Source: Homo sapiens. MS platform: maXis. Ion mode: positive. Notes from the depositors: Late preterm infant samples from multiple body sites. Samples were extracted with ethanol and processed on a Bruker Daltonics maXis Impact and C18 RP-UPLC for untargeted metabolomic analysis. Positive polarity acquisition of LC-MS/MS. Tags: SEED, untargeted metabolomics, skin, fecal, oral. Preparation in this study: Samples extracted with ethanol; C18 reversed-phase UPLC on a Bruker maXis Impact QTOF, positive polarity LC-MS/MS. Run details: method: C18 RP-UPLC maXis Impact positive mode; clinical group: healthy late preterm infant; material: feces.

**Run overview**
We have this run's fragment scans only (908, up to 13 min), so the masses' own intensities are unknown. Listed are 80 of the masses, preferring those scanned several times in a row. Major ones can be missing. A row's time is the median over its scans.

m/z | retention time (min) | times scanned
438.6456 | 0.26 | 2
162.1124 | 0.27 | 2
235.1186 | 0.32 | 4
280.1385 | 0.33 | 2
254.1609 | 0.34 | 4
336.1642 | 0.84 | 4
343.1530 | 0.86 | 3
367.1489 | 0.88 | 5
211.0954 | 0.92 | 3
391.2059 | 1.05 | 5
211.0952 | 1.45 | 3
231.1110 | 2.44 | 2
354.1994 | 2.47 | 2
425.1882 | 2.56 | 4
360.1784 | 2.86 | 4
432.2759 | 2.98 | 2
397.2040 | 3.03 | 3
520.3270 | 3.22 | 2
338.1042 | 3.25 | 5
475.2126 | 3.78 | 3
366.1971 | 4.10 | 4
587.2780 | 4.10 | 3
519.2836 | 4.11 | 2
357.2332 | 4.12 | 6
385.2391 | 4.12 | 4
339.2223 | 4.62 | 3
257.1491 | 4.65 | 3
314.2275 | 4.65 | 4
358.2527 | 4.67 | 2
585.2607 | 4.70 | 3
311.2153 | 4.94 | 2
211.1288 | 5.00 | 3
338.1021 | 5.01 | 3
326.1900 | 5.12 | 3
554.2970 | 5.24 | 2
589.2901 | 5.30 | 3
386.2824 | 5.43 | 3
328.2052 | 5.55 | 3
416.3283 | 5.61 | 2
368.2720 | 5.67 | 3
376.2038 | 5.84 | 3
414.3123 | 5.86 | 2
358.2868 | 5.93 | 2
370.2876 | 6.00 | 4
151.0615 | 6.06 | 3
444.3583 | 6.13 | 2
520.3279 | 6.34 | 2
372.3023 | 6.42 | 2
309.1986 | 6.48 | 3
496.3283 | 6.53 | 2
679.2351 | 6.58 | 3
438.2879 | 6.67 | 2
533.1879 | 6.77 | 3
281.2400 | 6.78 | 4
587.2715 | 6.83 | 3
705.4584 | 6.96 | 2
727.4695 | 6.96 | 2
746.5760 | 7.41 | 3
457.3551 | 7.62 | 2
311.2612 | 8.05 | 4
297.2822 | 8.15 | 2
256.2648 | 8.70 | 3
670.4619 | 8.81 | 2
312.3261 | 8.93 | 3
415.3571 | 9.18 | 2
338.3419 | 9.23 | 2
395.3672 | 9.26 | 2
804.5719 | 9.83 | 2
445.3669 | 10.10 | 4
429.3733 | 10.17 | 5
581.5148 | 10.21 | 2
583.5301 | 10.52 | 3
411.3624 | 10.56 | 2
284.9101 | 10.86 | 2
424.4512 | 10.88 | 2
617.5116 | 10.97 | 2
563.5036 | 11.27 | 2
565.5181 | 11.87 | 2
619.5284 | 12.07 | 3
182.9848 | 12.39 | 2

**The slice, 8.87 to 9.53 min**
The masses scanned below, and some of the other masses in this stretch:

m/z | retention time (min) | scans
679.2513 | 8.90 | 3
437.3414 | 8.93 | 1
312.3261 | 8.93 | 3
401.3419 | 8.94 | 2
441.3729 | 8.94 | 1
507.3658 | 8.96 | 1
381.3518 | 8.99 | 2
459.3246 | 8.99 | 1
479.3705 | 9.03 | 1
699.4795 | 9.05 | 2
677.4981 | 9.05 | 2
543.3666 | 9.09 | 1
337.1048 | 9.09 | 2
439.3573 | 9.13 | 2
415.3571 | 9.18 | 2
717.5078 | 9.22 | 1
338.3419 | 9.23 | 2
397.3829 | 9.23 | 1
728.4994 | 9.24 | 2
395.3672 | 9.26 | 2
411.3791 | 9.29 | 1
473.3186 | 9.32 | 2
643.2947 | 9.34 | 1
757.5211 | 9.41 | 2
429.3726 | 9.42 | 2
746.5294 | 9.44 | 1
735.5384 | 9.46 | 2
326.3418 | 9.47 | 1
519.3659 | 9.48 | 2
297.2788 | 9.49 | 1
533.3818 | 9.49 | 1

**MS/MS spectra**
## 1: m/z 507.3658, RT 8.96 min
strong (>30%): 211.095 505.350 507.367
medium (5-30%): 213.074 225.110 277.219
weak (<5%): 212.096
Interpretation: Candidate ion formulas, none certain: C30H51O6+, score 0.63. The first would be C30H50O6 as [M+H]+. Assuming C30H51O6+: peaks explained: 277.219 C18H29O2+, 225.110 C12H17O4+, 213.074 C10H13O5+, 211.095 C11H15O4+.

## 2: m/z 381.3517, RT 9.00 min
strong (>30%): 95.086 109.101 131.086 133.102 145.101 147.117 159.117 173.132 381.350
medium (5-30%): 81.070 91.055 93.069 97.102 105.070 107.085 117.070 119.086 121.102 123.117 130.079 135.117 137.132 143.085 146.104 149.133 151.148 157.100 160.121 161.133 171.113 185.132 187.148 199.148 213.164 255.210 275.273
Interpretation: C28H45+; most likely C28H48O2 as [M+H-2H2O]+. No structure assigned.
Peak formulas, by exact mass: m/z 81.070 C6H9+; m/z 91.055 C7H7+; m/z 93.069 C7H9+; m/z 95.086 C7H11+; m/z 97.102 C7H13+; m/z 105.070 C8H9+; m/z 107.085 C8H11+; m/z 109.101 C8H13+; m/z 117.070 C9H9+; m/z 119.086 C9H11+; m/z 121.102 C9H13+; m/z 123.117 C9H15+; m/z 131.086 C10H11+; m/z 133.102 C10H13+; m/z 135.117 C10H15+; m/z 137.132 C10H17+; m/z 143.085 C11H11+; m/z 145.101 C11H13+; m/z 147.117 C11H15+; m/z 149.133 C11H17+; m/z 151.148 C11H19+; m/z 157.100 C12H13+; m/z 159.117 C12H15+; m/z 161.133 C12H17+; m/z 173.132 C13H17+; m/z 185.132 C14H17+; m/z 187.148 C14H19+; m/z 199.148 C15H19+; m/z 213.164 C16H21+; m/z 255.210 C19H27+; m/z 275.273 C20H35+; m/z 381.350 C28H45+ (precursor)

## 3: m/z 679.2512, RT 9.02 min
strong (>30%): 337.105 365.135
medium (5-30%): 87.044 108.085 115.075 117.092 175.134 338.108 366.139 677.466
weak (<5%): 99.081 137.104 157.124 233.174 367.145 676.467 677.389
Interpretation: Fragments with one fitting formula: 87.044 C4H7O2+. Candidate ion formulas, none certain: C40H39O10+, score 0.21.

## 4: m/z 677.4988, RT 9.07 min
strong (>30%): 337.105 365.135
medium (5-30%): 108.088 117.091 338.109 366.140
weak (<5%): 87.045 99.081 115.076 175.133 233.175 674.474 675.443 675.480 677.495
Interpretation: Ion formula probably C37H70N2NaO7+. A better scan would help confirm this.

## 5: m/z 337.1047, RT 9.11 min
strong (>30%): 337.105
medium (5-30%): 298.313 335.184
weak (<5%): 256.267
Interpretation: Ion formula probably C18H18NaO5+. A better scan would help confirm this.

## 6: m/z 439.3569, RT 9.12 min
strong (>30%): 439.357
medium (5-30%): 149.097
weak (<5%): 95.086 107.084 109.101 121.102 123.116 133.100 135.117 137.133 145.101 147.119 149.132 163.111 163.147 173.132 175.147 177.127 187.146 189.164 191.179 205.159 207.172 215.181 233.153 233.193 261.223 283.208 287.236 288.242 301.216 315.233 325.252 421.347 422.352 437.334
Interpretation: C30H47O2+; most likely C30H46O2 as [M+H]+. No structure assigned. A better scan would help confirm this.
Possible structures for C30H46O2 [M+H]+ (probability): Olean-12-ene-3,11-dione, CC1(C)CCC2(C)CCC3(C)C(=CC(=O)C4C5(C)CCC(=O)C(C)(C)C5CCC43C)C2C1, p=0.07; CC1CCC2(C)CCC3(C)C(=CC(=O)C4C5(C)CCC(=O)C(C)(C)C5CCC43C)C2C1C, p=0.05; CC1(CO)CCC2(C)CCC3(C)C(=CC(=O)C4C5(C)CC=CC(C)(C)C5CCC43C)C2C1, p=0.05; none of these, p=0.83
Peak formulas, by exact mass: m/z 95.086 C7H11+; m/z 107.084 C8H11+; m/z 109.101 C8H13+; m/z 121.102 C9H13+; m/z 123.116 C9H15+; m/z 133.100 C10H13+; m/z 135.117 C10H15+; m/z 137.133 C10H17+; m/z 145.101 C11H13+; m/z 147.119 C11H15+; m/z 149.097 C10H13O+; m/z 149.132 C11H17+; m/z 163.111 C11H15O+; m/z 163.147 C12H19+; m/z 173.132 C13H17+; m/z 175.147 C13H19+; m/z 177.127 C12H17O+; m/z 187.146 C14H19+; m/z 189.164 C14H21+; m/z 191.179 C14H23+; m/z 205.159 C14H21O+; m/z 207.172 C14H23O+; m/z 215.181 C16H23+; m/z 233.153 C15H21O2+; m/z 261.223 C18H29O+; m/z 283.208 C20H27O+; m/z 287.236 C20H31O+; m/z 301.216 C20H29O2+; m/z 315.233 C21H31O2+; m/z 325.252 C23H33O+; m/z 421.347 C30H45O+ loss of H2O; m/z 439.357 C30H47O2+ (precursor)

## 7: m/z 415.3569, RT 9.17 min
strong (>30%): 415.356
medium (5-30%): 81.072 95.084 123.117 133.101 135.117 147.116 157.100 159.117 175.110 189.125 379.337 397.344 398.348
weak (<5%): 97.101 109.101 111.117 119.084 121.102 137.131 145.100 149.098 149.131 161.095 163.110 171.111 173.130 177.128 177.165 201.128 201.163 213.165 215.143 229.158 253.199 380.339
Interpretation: C28H47O2+; most likely C28H46O2 as [M+H]+. No structure assigned. A better scan would help confirm this.
Possible structures for C28H46O2 [M+H]+ (probability): CC(C)C(C)CCC(C)C1CCC2C3C(C=O)=C4CC(O)CCC4(C)C3CCC12C, p=0.16; CCC(CCCC1CCC2C3C(=O)C=C4CC(O)CCC4(C)C3CCC12C)C(C)C, p=0.09; CC(CCCC(C)(C)C)C1CCC2C3C(=O)C=C4CC(O)CCC4(C)C3CCC12C, p=0.07; 7-Ketocampesterol, CC(C)C(C)CCC(C)C1CCC2C3C(=O)C=C4CC(O)CCC4(C)C3CCC12C, p=0.06; C=C1C(O)CC(=CC=C2CCCC3(C)C2CCC3C(C)CCCC(C)(C)C)CC1O, p=0.04; none of these, p=0.58
Peak formulas, by exact mass: m/z 95.084 C7H11+; m/z 97.101 C7H13+; m/z 109.101 C8H13+; m/z 111.117 C8H15+; m/z 119.084 C9H11+; m/z 121.102 C9H13+; m/z 123.117 C9H15+; m/z 133.101 C10H13+; m/z 135.117 C10H15+; m/z 137.131 C10H17+; m/z 145.100 C11H13+; m/z 147.116 C11H15+; m/z 149.131 C11H17+; m/z 157.100 C12H13+; m/z 159.117 C12H15+; m/z 161.095 C11H13O+; m/z 163.110 C11H15O+; m/z 175.110 C12H15O+; m/z 177.128 C12H17O+; m/z 177.165 C13H21+; m/z 201.128 C14H17O+; m/z 201.163 C15H21+; m/z 213.165 C16H21+; m/z 215.143 C15H19O+; m/z 229.158 C16H21O+; m/z 379.337 C28H43+ loss of 2 H2O; m/z 397.344 C28H45O+ loss of H2O; m/z 415.356 C28H47O2+ (precursor)

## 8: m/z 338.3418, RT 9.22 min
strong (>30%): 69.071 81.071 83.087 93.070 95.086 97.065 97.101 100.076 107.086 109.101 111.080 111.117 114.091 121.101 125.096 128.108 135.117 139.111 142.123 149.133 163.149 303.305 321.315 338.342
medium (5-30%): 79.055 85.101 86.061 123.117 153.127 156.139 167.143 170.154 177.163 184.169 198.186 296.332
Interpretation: C22H44NO+; most likely C22H43NO as [M+H]+. No structure assigned.
Peak formulas, by exact mass: m/z 69.071 C5H9+; m/z 79.055 C6H7+; m/z 81.071 C6H9+; m/z 83.087 C6H11+; m/z 85.101 C6H13+; m/z 86.061 C4H8NO+; m/z 93.070 C7H9+; m/z 95.086 C7H11+; m/z 97.065 C6H9O+; m/z 97.101 C7H13+; m/z 100.076 C5H10NO+; m/z 107.086 C8H11+; m/z 109.101 C8H13+; m/z 111.080 C7H11O+; m/z 111.117 C8H15+; m/z 114.091 C6H12NO+; m/z 121.101 C9H13+; m/z 123.117 C9H15+; m/z 125.096 C8H13O+; m/z 128.108 C7H14NO+; m/z 135.117 C10H15+; m/z 139.111 C9H15O+; m/z 142.123 C8H16NO+; m/z 149.133 C11H17+; m/z 153.127 C10H17O+; m/z 156.139 C9H18NO+; m/z 163.149 C12H19+; m/z 167.143 C11H19O+; m/z 170.154 C10H20NO+; m/z 177.163 C13H21+; m/z 184.169 C11H22NO+; m/z 198.186 C12H24NO+; m/z 296.332 C20H42N+ loss of C2H2O; m/z 303.305 C22H39+ loss of H2O + NH3; m/z 321.315 C22H41O+ loss of NH3; m/z 338.342 C22H44NO+ (precursor)

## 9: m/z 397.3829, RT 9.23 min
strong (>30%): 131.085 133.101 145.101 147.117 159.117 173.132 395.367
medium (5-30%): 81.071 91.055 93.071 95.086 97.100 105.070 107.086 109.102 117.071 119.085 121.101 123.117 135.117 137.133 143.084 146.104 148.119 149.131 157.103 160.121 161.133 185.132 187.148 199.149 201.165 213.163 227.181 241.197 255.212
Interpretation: Ion formula probably C29H49+. A better scan would help confirm this.
Peak formulas, by exact mass: m/z 81.071 C6H9+; m/z 91.055 C7H7+; m/z 93.071 C7H9+; m/z 95.086 C7H11+; m/z 97.100 C7H13+; m/z 105.070 C8H9+; m/z 107.086 C8H11+; m/z 109.102 C8H13+; m/z 117.071 C9H9+; m/z 119.085 C9H11+; m/z 121.101 C9H13+; m/z 123.117 C9H15+; m/z 131.085 C10H11+; m/z 133.101 C10H13+; m/z 135.117 C10H15+; m/z 137.133 C10H17+; m/z 143.084 C11H11+; m/z 145.101 C11H13+; m/z 147.117 C11H15+; m/z 149.131 C11H17+; m/z 157.103 C12H13+; m/z 159.117 C12H15+; m/z 161.133 C12H17+; m/z 173.132 C13H17+; m/z 185.132 C14H17+; m/z 187.148 C14H19+; m/z 199.149 C15H19+; m/z 201.165 C15H21+; m/z 213.163 C16H21+; m/z 227.181 C17H23+; m/z 241.197 C18H25+; m/z 255.212 C19H27+

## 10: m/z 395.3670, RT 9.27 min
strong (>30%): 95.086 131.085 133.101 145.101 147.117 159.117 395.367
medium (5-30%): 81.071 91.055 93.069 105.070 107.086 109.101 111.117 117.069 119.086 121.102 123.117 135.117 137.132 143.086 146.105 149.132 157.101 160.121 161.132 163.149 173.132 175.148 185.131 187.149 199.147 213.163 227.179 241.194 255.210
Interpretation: Ion formula probably C29H47+.
Possible structures (probability): Ikshusterol, CCC(CCC(C)C1CCC2C3C(O)C=C4CC(O)CCC4(C)C3CCC12C)C(C)C as [M+H-2H2O]+, p=0.19; Stigmast-4-ene-3,6-diol, CCC(CCC(C)C1CCC2C3CC(O)C4=CC(O)CCC4(C)C3CCC12C)C(C)C as [M+H-2H2O]+, p=0.04; CCC(CCC(C)C1CCC2C3C=CC4=CC=CCC4(C)C3CCC12C)C(C)C as [M+H]+, p=0.04; none of these, p=0.73
Peak formulas, by exact mass: m/z 81.071 C6H9+; m/z 91.055 C7H7+; m/z 93.069 C7H9+; m/z 95.086 C7H11+; m/z 105.070 C8H9+; m/z 107.086 C8H11+; m/z 109.101 C8H13+; m/z 111.117 C8H15+; m/z 117.069 C9H9+; m/z 119.086 C9H11+; m/z 121.102 C9H13+; m/z 123.117 C9H15+; m/z 131.085 C10H11+; m/z 133.101 C10H13+; m/z 135.117 C10H15+; m/z 137.132 C10H17+; m/z 143.086 C11H11+; m/z 145.101 C11H13+; m/z 147.117 C11H15+; m/z 149.132 C11H17+; m/z 157.101 C12H13+; m/z 159.117 C12H15+; m/z 161.132 C12H17+; m/z 163.149 C12H19+; m/z 173.132 C13H17+; m/z 175.148 C13H19+; m/z 185.131 C14H17+; m/z 187.149 C14H19+; m/z 199.147 C15H19+; m/z 213.163 C16H21+; m/z 227.179 C17H23+; m/z 241.194 C18H25+; m/z 255.210 C19H27+; m/z 395.367 C29H47+ (precursor)

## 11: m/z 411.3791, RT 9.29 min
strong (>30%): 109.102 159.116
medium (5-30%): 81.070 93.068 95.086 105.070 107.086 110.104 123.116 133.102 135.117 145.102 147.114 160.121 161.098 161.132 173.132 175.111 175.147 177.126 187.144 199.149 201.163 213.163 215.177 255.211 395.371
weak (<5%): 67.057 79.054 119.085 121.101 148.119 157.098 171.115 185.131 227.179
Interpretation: C26H51O3+; most likely C26H50O3 as [M+H]+. No structure assigned. A better scan would help confirm this.
Peak formulas, by exact mass: m/z 81.070 C6H9+; m/z 95.086 C7H11+; m/z 105.070 C8H9+; m/z 107.086 C8H11+; m/z 109.102 C8H13+; m/z 119.085 C9H11+; m/z 121.101 C9H13+; m/z 123.116 C9H15+; m/z 133.102 C10H13+; m/z 135.117 C10H15+; m/z 145.102 C11H13+; m/z 159.116 C12H15+; m/z 161.132 C12H17+; m/z 173.132 C13H17+; m/z 175.147 C13H19+; m/z 177.126 C12H17O+; m/z 201.163 C15H21+

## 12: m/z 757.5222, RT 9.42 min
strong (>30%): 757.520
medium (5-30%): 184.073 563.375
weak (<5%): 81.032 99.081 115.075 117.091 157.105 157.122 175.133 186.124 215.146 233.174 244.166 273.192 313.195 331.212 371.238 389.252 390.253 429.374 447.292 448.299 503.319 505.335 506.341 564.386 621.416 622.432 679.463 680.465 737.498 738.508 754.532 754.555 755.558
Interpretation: Ion formula probably C42H75N2NaO6P+. Another ion of the same compound would help confirm this.
Peak formulas, by exact mass: m/z 99.081 C6H11O+; m/z 115.075 C6H11O2+; m/z 117.091 C6H13O2+; m/z 157.122 C9H17O2+; m/z 175.133 C9H19O3+; m/z 186.124 C11H17NNa+; m/z 244.166 C14H23NNaO+; m/z 447.292 C20H45N2NaO5P+; m/z 564.386 C32H55NO5P+; m/z 757.520 C42H75N2NaO6P+ (precursor)

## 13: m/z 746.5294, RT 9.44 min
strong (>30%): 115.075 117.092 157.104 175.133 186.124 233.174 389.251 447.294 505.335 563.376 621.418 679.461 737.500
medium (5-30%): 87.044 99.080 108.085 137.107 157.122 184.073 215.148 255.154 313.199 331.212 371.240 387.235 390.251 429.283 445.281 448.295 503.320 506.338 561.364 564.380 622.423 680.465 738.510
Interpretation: Fragments with one fitting formula: 87.044 C4H7O2+. Candidate ion formulas, none certain: C40H77NO9P+, score 0.34.

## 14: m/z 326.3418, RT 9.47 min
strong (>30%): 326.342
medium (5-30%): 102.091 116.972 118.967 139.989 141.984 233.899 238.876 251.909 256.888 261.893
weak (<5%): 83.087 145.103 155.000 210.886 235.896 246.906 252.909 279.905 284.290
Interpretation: Ion formula probably C21H44NO+. A better scan would help confirm this.

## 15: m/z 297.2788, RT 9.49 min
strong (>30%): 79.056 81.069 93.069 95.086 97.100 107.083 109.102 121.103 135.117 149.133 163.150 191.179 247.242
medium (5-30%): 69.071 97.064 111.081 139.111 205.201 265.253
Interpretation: C19H37O2+; most likely C19H36O2 as [M+H]+. No structure assigned.
Peak formulas, by exact mass: m/z 69.071 C5H9+; m/z 81.069 C6H9+; m/z 93.069 C7H9+; m/z 95.086 C7H11+; m/z 97.064 C6H9O+; m/z 97.100 C7H13+; m/z 109.102 C8H13+; m/z 111.081 C7H11O+; m/z 121.103 C9H13+; m/z 135.117 C10H15+; m/z 139.111 C9H15O+; m/z 149.133 C11H17+; m/z 163.150 C12H19+; m/z 247.242 C18H31+; m/z 265.253 C18H33O+ loss of CH4O

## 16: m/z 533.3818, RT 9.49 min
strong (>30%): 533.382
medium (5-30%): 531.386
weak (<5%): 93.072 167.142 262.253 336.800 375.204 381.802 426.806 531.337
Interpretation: Ion formula probably C30H54NaO6+. Another ion of the same compound would help confirm this.

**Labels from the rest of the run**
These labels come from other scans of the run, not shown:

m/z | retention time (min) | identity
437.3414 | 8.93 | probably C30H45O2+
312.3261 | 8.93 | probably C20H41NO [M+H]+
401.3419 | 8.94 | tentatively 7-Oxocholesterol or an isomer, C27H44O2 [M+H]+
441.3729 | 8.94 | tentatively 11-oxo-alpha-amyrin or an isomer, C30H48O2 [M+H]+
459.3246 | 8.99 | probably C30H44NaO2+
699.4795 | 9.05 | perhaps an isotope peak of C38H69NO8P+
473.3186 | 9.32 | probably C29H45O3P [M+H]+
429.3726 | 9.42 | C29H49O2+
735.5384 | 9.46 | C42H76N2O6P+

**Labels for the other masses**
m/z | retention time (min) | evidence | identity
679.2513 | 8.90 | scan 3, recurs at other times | unassigned (perhaps background, or a peak's tail)
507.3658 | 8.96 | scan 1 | unassigned
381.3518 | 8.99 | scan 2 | probably C28H48O2 [M+H-2H2O]+
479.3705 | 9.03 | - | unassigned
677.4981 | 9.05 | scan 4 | tentatively C37H70N2NaO7+
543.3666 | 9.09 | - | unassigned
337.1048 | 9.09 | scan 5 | tentatively C18H18NaO5+
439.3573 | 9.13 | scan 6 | probably C30H46O2 [M+H]+
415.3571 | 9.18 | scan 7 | probably C28H46O2 [M+H]+
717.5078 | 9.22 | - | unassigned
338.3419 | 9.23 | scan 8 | probably C22H43NO [M+H]+
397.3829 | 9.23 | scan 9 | tentatively C29H49+
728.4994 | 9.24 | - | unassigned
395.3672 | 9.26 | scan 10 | tentatively C29H47+
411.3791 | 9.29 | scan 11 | probably C26H50O3 [M+H]+
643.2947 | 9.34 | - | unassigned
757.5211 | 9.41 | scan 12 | tentatively C42H75N2NaO6P+
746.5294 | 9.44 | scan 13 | unassigned
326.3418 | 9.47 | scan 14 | tentatively C21H44NO+
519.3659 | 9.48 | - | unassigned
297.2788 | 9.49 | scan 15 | probably C19H36O2 [M+H]+
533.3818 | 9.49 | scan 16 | tentatively C30H54NaO6+